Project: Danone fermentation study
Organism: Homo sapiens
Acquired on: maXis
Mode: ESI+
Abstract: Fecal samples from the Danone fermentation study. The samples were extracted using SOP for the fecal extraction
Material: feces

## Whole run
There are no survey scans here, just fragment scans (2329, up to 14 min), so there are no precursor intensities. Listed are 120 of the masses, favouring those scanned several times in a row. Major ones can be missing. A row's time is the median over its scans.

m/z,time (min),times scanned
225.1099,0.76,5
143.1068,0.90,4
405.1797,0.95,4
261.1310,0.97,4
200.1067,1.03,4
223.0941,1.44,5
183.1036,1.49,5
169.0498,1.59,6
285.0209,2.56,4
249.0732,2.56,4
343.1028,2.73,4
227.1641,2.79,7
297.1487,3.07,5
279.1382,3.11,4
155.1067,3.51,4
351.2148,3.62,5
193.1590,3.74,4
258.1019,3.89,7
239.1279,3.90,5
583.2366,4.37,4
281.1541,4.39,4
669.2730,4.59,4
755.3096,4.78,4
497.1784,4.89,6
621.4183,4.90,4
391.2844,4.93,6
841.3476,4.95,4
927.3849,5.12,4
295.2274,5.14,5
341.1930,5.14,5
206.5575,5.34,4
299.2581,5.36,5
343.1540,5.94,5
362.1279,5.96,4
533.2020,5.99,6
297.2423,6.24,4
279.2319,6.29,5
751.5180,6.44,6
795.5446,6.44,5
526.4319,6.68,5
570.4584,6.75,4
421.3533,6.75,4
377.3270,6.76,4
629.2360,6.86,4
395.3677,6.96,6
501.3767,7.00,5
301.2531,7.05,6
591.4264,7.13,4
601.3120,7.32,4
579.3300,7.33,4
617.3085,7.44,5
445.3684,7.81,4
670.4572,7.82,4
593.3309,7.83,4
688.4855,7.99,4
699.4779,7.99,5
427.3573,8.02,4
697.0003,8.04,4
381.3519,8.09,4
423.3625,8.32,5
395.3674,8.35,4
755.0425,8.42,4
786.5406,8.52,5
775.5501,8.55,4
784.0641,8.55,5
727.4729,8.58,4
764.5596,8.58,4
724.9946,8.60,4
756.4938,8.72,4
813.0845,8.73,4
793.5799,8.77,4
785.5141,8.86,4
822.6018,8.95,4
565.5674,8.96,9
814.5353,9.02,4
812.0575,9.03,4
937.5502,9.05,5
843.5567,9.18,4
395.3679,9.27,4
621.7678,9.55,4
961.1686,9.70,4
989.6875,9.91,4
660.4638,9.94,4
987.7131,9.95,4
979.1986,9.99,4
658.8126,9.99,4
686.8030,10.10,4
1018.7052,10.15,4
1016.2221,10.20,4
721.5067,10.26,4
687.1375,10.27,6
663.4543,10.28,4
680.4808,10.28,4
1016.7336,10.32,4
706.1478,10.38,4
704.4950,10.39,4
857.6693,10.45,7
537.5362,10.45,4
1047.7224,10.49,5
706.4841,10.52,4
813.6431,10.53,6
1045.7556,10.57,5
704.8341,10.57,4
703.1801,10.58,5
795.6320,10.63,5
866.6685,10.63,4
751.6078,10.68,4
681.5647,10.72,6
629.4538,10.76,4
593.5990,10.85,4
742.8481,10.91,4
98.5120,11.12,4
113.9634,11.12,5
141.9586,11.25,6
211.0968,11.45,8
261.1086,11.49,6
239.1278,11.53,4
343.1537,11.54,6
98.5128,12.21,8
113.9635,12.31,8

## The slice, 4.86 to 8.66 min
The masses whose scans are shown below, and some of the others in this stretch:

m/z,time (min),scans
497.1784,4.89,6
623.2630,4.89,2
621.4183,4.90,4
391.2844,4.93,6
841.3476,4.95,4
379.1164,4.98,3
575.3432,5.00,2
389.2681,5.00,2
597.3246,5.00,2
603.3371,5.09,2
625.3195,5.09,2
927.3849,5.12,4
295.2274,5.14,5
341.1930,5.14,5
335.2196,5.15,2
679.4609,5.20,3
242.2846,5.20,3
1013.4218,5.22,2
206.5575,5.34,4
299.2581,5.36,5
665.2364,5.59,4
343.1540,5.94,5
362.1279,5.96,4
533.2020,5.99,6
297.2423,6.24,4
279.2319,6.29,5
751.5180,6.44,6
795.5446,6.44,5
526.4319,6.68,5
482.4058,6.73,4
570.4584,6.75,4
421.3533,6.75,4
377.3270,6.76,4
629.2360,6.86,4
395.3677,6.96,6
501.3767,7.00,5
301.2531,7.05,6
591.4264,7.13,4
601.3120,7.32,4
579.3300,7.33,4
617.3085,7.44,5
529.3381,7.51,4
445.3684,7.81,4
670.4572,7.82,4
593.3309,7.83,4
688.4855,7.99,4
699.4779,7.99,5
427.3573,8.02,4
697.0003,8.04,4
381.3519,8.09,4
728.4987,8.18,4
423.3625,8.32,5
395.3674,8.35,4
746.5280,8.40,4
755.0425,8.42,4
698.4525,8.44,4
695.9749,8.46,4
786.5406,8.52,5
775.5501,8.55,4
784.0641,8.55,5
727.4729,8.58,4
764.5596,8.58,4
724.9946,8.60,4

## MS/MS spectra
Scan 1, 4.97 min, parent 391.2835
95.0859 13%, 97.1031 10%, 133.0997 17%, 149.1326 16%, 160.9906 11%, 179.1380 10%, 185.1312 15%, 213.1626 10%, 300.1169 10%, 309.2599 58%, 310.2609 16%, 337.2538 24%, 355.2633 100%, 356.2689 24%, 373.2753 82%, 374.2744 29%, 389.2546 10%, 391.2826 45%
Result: Ion C24H39O4+, likely [M+H]+ of C24H38O4; structure open. Estimated probability 0.72. Class: Steroids and steroid derivatives.
Assigned peaks:
- m/z 391.2826 C24H39O4+ precursor
- m/z 373.2753 C24H37O3+ (H2O lost)
- m/z 355.2633 C24H35O2+ (2 H2O lost)
- m/z 337.2538 C24H33O+ (3 H2O lost)
- m/z 213.1626 C16H21+ (C8H18O4 lost)
- m/z 149.1326 C11H17+
- m/z 95.0859 C7H11+

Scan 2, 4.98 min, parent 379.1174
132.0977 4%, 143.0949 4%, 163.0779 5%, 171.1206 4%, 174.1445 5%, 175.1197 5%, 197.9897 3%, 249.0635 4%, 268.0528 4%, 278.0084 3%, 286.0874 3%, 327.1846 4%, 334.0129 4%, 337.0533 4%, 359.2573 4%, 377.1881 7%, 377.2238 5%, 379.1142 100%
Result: Best ion formula, uncertain: C20H20NaO6+. This scan alone may not settle the call.

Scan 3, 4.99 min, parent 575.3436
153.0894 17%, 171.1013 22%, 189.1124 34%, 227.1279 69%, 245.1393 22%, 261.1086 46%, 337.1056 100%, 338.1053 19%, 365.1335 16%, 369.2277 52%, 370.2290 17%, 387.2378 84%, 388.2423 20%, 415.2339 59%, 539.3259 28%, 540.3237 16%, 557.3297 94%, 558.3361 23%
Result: Best ion formula, uncertain: C29H51O11+. This scan alone may not settle the call. Estimated probability 0.70.
Assigned peaks:
- m/z 557.3297 C29H49O10+ (H2O lost)
- m/z 415.2339 C21H35O8+ (C8H16O3 lost)
- m/z 387.2378 C20H35O7+ (C9H16O4 lost)
- m/z 369.2277 C20H33O6+
- m/z 245.1393 C12H21O5+
- m/z 227.1279 C12H19O4+
- m/z 189.1124 C9H17O4+
- m/z 171.1013 C9H15O3+

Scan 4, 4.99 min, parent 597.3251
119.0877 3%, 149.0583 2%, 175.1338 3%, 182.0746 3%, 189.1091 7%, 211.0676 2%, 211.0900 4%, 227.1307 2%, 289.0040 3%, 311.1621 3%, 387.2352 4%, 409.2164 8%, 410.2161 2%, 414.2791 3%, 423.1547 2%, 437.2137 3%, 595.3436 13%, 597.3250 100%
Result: Ion formula C29H50NaO11+; adduct and structure open. This scan alone may not settle the call.

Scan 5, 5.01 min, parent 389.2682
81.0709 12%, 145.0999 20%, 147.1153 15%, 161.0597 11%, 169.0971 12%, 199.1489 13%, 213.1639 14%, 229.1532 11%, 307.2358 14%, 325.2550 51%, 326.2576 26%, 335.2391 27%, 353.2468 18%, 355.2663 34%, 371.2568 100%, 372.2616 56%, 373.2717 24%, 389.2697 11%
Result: Ion formula C24H37O4+; adduct and structure open. This scan alone may not settle the call.

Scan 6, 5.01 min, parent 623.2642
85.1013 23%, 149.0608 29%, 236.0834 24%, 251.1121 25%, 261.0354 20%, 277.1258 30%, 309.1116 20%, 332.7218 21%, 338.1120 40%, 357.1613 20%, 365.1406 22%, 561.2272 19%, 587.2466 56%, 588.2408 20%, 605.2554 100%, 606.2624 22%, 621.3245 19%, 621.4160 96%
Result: Mass differences fit H2O to 605.2554. Small ions: 85.1013 C6H13+.

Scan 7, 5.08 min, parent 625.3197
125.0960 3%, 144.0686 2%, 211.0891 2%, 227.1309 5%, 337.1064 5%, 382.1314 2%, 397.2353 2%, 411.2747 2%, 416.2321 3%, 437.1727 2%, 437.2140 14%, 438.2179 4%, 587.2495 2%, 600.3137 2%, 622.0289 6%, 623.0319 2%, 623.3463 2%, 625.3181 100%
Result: Best ion formula, uncertain: C30H50NaO12+. This scan alone may not settle the call.

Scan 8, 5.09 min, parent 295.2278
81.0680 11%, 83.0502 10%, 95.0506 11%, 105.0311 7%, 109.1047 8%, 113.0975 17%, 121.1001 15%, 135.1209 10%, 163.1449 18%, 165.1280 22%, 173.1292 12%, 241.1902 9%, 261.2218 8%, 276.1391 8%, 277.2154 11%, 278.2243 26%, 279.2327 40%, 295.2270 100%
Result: Best ion formula, uncertain: C18H31O3+.

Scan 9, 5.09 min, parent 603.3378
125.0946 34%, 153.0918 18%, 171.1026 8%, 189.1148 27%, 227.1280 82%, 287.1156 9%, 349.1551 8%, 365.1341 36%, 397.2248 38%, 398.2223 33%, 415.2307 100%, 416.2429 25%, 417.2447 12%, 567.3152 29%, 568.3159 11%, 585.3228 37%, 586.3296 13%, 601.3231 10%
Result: Ion formula C30H51O12+; adduct and structure open. This scan alone may not settle the call.

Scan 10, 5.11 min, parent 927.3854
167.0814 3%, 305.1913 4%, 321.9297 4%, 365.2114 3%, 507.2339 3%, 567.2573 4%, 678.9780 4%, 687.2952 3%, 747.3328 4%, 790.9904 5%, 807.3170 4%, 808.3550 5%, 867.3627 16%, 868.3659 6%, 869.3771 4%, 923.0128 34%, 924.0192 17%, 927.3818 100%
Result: Mass differences fit C2H4O2 to 867.3627.

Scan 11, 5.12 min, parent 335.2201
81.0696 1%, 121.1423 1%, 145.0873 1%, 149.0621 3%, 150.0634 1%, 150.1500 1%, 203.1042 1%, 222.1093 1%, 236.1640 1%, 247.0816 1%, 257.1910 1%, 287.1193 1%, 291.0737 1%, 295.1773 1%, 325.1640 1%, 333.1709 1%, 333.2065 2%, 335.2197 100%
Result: Ion formula C18H32NaO4+; adduct and structure open. This scan alone may not settle the call.

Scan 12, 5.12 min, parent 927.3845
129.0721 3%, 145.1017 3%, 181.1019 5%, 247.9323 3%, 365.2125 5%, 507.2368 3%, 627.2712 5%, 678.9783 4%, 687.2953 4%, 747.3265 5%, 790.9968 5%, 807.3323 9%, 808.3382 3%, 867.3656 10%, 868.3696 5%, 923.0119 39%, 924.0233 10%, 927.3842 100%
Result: Mass differences fit C2H4O2 to 867.3656. Small ions: 145.1017 C11H13+.

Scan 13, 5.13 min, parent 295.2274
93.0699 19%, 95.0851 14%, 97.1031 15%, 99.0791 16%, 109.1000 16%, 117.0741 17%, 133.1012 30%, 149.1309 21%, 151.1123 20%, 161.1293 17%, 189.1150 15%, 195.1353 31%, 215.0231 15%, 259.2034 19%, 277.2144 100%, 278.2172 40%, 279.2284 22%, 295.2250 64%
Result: Ion formula C18H31O3+; adduct and structure open.

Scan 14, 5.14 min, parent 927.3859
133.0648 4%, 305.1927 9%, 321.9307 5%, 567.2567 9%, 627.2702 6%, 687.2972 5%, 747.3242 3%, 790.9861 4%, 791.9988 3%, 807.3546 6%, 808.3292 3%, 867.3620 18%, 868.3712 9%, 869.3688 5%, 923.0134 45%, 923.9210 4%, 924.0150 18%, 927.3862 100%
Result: Mass differences fit C2H4O2 to 867.3620.

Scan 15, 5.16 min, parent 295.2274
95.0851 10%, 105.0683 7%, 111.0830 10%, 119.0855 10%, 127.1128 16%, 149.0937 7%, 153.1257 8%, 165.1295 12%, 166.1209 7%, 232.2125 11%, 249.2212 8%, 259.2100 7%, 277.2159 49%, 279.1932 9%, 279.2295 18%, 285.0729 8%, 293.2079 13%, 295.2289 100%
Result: Mass differences fit H2O to 277.2159, CH2O2 to 249.2212. Small ions: 119.0855 C9H11+, 95.0851 C7H11+.

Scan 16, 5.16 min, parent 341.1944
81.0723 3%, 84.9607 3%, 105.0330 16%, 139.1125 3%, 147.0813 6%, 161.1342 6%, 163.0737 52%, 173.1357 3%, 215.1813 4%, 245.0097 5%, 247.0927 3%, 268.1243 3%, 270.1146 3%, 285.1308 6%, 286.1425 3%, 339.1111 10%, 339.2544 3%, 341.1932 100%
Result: Mass differences fit C4H8 to 285.1308. Small ions: 139.1125 C9H15O+.

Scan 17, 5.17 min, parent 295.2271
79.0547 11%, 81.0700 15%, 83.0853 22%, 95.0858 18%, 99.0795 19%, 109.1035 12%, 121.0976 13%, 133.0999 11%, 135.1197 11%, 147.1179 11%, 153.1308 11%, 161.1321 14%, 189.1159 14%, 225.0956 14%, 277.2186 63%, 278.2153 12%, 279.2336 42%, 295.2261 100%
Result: Ion formula C18H31O3+; adduct and structure open.

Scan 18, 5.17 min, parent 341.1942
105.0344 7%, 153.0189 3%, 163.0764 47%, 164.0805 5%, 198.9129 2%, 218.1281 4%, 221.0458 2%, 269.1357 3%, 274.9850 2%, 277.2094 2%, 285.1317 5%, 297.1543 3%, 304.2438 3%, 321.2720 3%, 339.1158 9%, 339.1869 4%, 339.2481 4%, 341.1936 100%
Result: Best ion formula, uncertain: C18H29O6+. This scan alone may not settle the call.

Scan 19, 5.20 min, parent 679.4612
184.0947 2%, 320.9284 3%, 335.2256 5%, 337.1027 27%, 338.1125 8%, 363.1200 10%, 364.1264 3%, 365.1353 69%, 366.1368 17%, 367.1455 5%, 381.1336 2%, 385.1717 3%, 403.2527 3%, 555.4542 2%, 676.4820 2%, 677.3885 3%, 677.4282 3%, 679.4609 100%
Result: Best ion formula, uncertain: C33H68NaO12+. This ion alone may not settle the call.

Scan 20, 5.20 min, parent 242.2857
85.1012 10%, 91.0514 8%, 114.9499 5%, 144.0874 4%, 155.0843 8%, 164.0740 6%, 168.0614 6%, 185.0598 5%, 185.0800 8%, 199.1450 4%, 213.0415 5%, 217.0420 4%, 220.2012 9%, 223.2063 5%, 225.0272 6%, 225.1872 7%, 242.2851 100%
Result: Ion formula C16H36N+; adduct and structure open. This scan alone may not settle the call.

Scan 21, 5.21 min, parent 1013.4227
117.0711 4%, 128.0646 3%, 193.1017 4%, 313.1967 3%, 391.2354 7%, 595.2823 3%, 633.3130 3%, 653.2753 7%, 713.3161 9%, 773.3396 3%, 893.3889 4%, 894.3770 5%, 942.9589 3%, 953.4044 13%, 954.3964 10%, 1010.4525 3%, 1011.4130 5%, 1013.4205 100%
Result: Best ion formula, uncertain: C46H70NaO23+. This scan alone may not settle the call. Estimated probability 0.74.
Assigned peaks:
- m/z 953.4044 C46H65O21+
- m/z 894.3770 C40H62O22+•
- m/z 653.2753 C30H46NaO14+
- m/z 633.3130 C30H49O14+
- m/z 595.2823 C23H47O17+
- m/z 193.1017 C15H13+

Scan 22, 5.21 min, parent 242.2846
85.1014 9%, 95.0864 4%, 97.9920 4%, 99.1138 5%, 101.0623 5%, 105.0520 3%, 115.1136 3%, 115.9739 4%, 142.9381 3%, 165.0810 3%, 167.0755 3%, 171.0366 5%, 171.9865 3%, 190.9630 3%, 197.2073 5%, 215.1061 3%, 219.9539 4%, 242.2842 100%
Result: Ion formula C16H36N+; adduct and structure open.

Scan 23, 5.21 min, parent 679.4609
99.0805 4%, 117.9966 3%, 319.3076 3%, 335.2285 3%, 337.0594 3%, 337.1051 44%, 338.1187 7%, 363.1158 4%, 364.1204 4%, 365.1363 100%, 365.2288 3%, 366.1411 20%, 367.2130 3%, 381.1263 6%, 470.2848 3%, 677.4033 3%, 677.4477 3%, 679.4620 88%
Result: Best ion formula, uncertain: C33H68NaO12+. This ion alone may not settle the call.

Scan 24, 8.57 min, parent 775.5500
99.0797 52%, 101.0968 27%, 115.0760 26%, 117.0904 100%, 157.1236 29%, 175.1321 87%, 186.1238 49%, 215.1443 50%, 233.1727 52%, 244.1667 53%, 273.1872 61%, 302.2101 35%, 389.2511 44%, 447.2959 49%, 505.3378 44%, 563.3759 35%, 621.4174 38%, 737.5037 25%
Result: Small ions: 115.0760 C6H11O2+, 101.0968 C6H13O+.

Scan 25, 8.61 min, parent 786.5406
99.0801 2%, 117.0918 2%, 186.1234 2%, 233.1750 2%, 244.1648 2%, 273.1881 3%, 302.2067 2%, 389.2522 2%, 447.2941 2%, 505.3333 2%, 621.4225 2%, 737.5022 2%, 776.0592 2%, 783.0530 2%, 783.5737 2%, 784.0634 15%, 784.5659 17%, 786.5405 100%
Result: Best ion formula, uncertain: C46H77NO7P+. This scan alone may not settle the call.

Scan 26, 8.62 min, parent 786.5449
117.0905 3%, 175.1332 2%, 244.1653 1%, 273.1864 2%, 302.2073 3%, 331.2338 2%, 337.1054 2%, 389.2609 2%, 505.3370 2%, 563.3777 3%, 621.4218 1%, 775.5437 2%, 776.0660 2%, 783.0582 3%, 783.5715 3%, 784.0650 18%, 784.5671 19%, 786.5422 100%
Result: Best ion formula, uncertain: C46H77NO7P+. This scan alone may not settle the call.

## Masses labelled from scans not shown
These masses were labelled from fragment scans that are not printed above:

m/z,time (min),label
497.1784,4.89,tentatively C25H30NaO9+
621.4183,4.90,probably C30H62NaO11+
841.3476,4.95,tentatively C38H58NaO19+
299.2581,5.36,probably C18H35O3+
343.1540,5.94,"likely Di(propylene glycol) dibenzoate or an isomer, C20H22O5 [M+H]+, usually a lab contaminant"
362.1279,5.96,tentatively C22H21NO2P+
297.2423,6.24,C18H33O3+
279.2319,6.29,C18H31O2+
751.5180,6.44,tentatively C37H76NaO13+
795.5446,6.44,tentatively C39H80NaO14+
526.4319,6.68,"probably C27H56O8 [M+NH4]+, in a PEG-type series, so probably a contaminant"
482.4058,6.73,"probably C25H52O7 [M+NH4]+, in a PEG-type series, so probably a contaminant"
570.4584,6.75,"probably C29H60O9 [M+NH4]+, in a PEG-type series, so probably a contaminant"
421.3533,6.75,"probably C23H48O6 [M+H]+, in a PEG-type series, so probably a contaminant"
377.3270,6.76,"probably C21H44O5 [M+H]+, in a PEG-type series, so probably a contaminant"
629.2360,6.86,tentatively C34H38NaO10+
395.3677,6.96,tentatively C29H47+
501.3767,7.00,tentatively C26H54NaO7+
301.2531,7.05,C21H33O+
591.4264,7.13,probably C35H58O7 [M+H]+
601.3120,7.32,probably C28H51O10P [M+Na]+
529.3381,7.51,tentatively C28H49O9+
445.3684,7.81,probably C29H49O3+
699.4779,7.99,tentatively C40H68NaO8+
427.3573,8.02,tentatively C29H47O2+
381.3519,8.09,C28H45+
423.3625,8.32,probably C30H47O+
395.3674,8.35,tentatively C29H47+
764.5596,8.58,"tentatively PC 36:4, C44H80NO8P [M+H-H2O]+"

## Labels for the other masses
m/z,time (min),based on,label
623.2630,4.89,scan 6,unknown
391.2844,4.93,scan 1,probably C24H38O4 [M+H]+
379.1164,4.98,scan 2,tentatively C20H20NaO6+
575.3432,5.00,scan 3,tentatively C29H51O11+
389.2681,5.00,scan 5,probably C24H37O4+
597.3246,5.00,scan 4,probably C29H50NaO11+
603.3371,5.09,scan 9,probably C30H51O12+
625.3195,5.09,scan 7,tentatively C30H50NaO12+
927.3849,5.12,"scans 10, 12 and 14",unknown
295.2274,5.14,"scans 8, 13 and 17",tentatively C18H31O3+
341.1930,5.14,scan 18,tentatively C18H29O6+
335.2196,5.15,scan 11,probably C18H32NaO4+
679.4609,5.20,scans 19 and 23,tentatively C33H68NaO12+
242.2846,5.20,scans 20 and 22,probably C16H36N+
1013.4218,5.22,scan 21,tentatively C46H70NaO23+
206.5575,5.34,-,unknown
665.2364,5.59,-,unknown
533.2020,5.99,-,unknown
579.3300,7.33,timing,probably [M+H]+ of the molecule that gives 601.3120 (C28H51O10P)
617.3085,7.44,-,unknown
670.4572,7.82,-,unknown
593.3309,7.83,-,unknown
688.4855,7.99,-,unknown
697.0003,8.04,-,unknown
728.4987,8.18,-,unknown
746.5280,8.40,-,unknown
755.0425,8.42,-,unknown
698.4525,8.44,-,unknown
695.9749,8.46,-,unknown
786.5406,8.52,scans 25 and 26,tentatively C46H77NO7P+
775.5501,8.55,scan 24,unknown
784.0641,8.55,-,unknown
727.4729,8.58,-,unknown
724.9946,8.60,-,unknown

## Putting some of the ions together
- At 7.32 min, 2 masses probably come from one molecule, C28H51O10P: 601.3120 [M+Na]+ and 579.3300 [M+H]+.